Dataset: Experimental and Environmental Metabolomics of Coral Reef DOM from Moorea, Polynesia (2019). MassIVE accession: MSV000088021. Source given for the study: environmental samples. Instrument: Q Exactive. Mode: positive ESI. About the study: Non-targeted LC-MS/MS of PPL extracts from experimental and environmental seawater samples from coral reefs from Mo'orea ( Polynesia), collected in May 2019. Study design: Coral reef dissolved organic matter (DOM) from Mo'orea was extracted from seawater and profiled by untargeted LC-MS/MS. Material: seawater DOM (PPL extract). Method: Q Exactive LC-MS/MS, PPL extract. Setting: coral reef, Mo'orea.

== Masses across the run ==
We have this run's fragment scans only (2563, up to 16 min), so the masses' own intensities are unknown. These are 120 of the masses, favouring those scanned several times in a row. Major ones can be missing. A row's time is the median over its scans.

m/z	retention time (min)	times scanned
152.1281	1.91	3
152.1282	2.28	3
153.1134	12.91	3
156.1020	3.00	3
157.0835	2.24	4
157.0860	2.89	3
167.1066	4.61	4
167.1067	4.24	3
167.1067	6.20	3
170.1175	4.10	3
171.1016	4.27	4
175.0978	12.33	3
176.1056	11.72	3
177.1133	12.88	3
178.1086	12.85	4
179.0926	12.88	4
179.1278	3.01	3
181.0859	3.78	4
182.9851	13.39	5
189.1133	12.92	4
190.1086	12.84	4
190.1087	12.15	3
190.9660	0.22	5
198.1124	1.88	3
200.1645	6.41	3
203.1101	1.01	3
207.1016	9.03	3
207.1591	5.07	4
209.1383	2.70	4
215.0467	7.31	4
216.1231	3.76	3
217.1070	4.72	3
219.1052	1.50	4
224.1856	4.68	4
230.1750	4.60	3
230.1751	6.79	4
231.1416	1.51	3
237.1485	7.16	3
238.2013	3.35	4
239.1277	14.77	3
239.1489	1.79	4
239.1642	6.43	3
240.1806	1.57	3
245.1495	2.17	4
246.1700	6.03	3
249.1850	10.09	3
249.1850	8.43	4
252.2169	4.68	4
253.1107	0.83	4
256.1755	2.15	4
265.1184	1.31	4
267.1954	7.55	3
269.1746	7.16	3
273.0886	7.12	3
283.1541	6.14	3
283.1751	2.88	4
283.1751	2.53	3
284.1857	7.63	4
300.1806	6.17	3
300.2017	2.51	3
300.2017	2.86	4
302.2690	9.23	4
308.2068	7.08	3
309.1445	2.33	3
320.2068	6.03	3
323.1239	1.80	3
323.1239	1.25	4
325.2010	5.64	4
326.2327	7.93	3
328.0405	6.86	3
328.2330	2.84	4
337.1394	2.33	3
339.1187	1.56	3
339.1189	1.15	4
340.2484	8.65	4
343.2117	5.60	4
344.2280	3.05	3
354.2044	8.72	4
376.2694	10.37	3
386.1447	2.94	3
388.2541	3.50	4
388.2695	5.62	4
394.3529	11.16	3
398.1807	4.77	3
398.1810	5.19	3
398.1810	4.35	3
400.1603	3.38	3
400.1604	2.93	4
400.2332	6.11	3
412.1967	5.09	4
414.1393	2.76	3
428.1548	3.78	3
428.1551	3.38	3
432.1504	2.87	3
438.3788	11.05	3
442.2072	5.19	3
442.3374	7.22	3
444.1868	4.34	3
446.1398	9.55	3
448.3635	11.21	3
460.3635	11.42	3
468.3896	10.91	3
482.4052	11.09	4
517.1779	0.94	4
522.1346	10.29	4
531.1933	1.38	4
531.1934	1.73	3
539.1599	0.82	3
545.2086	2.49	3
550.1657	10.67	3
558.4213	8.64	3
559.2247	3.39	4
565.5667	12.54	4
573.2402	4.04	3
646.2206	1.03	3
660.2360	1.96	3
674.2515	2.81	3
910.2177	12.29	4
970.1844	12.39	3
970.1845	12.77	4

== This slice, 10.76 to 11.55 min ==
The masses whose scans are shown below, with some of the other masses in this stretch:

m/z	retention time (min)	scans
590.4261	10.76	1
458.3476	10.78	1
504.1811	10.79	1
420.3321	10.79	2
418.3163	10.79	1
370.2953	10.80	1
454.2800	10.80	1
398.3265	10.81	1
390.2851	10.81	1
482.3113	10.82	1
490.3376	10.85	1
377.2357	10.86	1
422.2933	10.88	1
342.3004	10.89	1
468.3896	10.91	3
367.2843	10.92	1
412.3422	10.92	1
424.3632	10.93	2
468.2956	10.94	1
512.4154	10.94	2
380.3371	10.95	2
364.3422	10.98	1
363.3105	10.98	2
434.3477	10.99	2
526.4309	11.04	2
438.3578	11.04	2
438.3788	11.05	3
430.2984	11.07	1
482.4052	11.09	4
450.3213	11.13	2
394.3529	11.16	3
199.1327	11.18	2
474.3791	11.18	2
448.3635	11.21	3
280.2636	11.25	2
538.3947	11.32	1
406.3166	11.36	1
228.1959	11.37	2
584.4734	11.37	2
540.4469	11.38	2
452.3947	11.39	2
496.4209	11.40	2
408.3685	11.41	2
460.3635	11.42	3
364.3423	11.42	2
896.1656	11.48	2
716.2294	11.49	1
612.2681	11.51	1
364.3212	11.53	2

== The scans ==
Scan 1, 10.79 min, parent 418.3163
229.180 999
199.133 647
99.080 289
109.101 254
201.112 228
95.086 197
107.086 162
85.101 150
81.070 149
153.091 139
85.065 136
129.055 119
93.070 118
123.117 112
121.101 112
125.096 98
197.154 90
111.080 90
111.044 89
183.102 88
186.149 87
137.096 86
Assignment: Ion C22H44NO6+, likely [M+NH4]+ of C22H40O6; structure open. Estimated probability 0.95.

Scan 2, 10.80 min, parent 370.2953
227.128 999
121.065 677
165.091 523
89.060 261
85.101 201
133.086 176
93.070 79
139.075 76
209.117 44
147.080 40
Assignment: Assigned product ions: 227.128 C12H19O4+, 121.065 C8H9O+. Ion C21H40NO4+, likely [M+NH4]+ of C21H36O4; structure open. Estimated probability 0.99. Likely class: Phenol ethers.
Possible structures for C21H36O4 [M+NH4]+ (probability):
- CCCCCCC(C)(C)c1ccc(OCCOCCOCCO)cc1, p=0.29
- other, p=0.71

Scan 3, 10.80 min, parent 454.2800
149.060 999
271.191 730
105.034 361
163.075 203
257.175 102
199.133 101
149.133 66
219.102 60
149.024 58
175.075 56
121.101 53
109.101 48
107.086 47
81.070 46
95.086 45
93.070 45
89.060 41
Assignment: Assigned ions: 271.191 C15H27O4+, 257.175 C14H25O4+, 199.133 C11H19O3+, 163.075 C10H11O2+, 149.060 C9H9O2+, 105.034 C7H5O+. Ion C24H40NO7+, likely [M+NH4]+ of C24H36O7; structure open. Estimated probability 0.98.

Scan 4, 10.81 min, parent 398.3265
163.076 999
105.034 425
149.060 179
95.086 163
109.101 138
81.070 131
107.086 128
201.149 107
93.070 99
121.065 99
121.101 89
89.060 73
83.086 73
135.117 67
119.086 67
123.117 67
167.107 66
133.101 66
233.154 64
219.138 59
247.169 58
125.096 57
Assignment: Assigned product ions: 163.076 C10H11O2+, 149.060 C9H9O2+, 109.101 C8H13+, 105.034 C7H5O+, 95.086 C7H11+, 81.070 C6H9+. Ion formula probably C23H44NO4+. Estimated probability 0.80.

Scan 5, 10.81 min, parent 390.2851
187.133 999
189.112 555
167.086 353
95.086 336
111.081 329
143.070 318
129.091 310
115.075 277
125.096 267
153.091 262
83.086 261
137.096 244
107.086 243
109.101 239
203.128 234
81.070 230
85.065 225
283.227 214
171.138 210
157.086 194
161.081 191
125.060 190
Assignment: Assigned ions: 189.112 C9H17O4+, 187.133 C10H19O3+. Composition C20H40NO6+; not identified further. Estimated probability 0.98.

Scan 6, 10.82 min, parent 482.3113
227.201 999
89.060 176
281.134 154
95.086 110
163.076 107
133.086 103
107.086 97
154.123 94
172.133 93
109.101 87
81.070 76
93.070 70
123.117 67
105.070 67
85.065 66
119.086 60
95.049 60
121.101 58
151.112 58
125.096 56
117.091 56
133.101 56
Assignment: Ion formula probably C26H44NO7+. This ion alone may not settle the call. Estimated probability 0.73.

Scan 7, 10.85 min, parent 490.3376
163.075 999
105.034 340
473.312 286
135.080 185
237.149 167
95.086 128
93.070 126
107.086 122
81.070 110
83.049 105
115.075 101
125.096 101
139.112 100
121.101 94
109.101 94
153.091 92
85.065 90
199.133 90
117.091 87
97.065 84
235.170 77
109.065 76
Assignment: Fragments: 473.312 C25H45O8+, 237.149 C14H21O3+, 163.075 C10H11O2+, 135.080 C9H11O+, 105.034 C7H5O+, 95.086 C7H11+. Ion formula probably C25H48NO8+. Estimated probability 0.80.

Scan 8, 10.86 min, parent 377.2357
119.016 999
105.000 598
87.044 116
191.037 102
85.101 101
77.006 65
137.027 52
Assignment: Peaks explained: 119.016 C4H7O2S+, 105.000 C3H5O2S+. Ion C19H37O5S+, likely [M+H]+ of C19H36O5S; structure open. Estimated probability 0.92. Likely class: Carboxylic acids and derivatives.

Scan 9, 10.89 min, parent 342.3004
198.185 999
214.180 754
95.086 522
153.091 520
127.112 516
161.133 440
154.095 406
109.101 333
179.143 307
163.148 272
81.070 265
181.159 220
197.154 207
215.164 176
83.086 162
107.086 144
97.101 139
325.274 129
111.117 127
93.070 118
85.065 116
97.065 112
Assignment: Fragment formulas: 214.180 C12H24NO2+, 198.185 C12H24NO+, 161.133 C12H17+, 153.091 C9H13O2+, 127.112 C8H15O+, 95.086 C7H11+. Composition C20H40NO3+; not identified further. Estimated probability 0.91.

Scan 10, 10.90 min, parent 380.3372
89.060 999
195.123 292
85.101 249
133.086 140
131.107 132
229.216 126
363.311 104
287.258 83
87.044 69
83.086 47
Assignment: 3,6,9,12-Tetraoxatetracosan-1-ol, CCCCCCCCCCCCOCCOCCOCCOCCO or a close isomer (C20H42O5, [M+NH4]+). Estimated probability 0.92. Likely class: Organooxygen compounds.
Possible structures for C20H42O5 [M+NH4]+ (probability):
- 3,6,9,12-Tetraoxatetracosan-1-ol, CCCCCCCCCCCCOCCOCCOCCOCCO, p=0.33
- CCCCCCCCCCOCCOCCOCC(C)OCC(C)O (in silico), p=0.07
- other, p=0.60

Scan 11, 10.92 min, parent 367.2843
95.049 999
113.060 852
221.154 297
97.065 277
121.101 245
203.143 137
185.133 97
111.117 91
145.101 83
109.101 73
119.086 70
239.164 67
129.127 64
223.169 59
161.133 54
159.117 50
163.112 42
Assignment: Assigned ions: 221.154 C14H21O2+, 113.060 C6H9O2+, 95.049 C6H7O+. Composition C22H39O4+; not identified further. Estimated probability 0.95.

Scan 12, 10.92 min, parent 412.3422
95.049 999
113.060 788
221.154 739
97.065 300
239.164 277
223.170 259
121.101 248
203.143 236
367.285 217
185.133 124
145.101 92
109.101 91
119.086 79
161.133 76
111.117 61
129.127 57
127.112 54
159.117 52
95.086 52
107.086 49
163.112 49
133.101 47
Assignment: Assigned product ions: 221.154 C14H21O2+, 113.060 C6H9O2+, 95.049 C6H7O+. Composition C24H46NO4+; not identified further. Estimated probability 0.92.

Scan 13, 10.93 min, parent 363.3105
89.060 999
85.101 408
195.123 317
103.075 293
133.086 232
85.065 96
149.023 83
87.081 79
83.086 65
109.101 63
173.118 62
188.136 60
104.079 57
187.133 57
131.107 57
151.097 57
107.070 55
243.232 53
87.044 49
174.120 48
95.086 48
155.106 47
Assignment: Elutes with scan 10, and the two masses fit one molecule, C20H42O5, as [M+NH4]+ there and [M+H]+ here. That would make the ion C20H43O5+.

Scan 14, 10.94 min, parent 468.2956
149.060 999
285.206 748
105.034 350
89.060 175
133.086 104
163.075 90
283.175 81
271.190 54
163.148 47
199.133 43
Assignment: Ion C25H42NO7+, likely [M+NH4]+ of C25H38O7; structure open. Estimated probability 0.96.

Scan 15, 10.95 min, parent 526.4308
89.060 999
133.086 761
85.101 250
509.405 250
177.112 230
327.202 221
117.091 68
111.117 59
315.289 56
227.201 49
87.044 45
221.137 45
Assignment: Fragment formulas: 509.405 C27H57O8+, 327.202 C14H31O8+, 85.101 C6H13+. Ion C27H60NO8+, likely [M+NH4]+ of C27H56O8; structure open. Estimated probability 0.94. Likely class: Organooxygen compounds.
Possible structures for C27H56O8 [M+NH4]+ (probability):
- CCCCCCCCCCCCCOCCOCCOCCOCCOCCOCCOCCO, p=0.19
- CCCCCCCCCCCC(C)OCCOCCOCCOCCOCCOCCOCCO (in silico), p=0.10
- other, p=0.71

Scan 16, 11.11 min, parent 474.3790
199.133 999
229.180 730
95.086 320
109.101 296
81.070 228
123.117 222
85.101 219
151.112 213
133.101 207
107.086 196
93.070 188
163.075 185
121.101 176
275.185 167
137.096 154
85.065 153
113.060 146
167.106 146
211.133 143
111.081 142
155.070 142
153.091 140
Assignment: Assigned product ions: 229.180 C13H25O3+, 199.133 C11H19O3+, 95.086 C7H11+. Ion formula probably C26H52NO6+. Estimated probability 0.85.

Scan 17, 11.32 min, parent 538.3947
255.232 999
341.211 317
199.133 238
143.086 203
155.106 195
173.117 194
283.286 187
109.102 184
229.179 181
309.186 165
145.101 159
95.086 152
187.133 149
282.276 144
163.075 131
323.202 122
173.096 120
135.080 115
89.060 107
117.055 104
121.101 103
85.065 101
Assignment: Ion formula probably C27H56NO9+. This ion alone may not settle the call. Estimated probability 0.63.

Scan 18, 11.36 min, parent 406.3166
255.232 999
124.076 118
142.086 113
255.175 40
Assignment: Ion formula probably C21H44NO6+. The call may need more than this one scan. Estimated probability 0.52.

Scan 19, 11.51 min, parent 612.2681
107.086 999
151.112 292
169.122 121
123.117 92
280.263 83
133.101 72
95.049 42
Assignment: Candidate ion formulas, none certain: C33H39N3NaO7+ 0.71. Top candidate: [M+Na]+ of C33H39N3O7. Assuming C33H39N3NaO7+: peaks explained: 151.112 C10H15O+, 107.086 C8H11+. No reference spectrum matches.

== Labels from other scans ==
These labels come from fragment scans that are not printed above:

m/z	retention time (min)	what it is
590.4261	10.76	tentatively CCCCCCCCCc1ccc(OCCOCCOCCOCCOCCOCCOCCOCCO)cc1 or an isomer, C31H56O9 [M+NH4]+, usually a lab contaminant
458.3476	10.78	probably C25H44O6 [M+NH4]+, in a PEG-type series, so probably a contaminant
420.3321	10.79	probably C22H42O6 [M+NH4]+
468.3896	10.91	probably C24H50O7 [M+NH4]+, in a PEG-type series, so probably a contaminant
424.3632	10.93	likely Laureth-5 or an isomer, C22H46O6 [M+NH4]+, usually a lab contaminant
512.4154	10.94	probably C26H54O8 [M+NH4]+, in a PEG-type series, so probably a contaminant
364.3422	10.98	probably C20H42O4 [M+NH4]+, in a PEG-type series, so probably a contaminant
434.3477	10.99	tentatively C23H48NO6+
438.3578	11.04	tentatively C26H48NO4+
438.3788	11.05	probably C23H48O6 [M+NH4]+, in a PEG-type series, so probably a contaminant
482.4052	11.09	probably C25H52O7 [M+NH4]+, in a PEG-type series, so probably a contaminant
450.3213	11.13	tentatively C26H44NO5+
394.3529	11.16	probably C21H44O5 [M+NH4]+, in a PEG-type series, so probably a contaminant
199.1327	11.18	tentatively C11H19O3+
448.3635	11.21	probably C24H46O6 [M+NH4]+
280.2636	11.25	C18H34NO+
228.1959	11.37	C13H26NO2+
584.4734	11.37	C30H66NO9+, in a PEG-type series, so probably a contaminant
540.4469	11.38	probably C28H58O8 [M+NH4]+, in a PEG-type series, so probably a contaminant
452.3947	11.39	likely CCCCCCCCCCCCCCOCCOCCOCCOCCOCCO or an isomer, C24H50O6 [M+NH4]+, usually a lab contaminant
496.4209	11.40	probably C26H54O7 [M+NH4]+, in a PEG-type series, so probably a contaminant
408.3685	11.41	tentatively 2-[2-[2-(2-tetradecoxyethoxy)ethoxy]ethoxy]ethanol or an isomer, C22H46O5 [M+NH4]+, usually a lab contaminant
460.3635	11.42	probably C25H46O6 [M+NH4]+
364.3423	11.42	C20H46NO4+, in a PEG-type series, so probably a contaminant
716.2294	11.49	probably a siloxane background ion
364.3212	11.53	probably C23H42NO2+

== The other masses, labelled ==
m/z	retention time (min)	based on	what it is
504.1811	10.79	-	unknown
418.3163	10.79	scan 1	probably C22H40O6 [M+NH4]+
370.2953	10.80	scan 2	probably C21H36O4 [M+NH4]+, in a PEG-type series, so probably a contaminant
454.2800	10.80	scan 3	probably C24H36O7 [M+NH4]+
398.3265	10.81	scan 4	tentatively C23H44NO4+
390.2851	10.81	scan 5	C20H40NO6+
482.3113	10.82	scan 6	tentatively C26H44NO7+
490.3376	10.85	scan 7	tentatively C25H48NO8+
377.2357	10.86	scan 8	probably C19H36O5S [M+H]+
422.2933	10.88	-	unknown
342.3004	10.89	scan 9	C20H40NO3+
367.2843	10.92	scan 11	C22H39O4+
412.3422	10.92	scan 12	C24H46NO4+
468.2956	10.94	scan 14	probably C25H38O7 [M+NH4]+
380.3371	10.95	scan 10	3,6,9,12-Tetraoxatetracosan-1-ol or an isomer, C20H42O5 [M+NH4]+, usually a lab contaminant
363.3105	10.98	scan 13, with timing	probably [M+H]+ of the molecule that gives 380.3371 (3,6,9,12-Tetraoxatetracosan-1-ol or an isomer), usually a lab contaminant
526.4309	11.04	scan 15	probably C27H56O8 [M+NH4]+, in a PEG-type series, so probably a contaminant
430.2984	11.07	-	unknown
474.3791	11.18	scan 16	tentatively C26H52NO6+
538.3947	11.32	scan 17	tentatively C27H56NO9+
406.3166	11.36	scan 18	tentatively C21H44NO6+
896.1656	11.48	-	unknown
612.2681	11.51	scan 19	unknown

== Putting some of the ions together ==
- At 10.95 min, 2 masses probably come from one molecule, 3,6,9,12-Tetraoxatetracosan-1-ol or an isomer (C20H42O5), usually a lab contaminant: 380.3371 [M+NH4]+ and 363.3105 [M+H]+.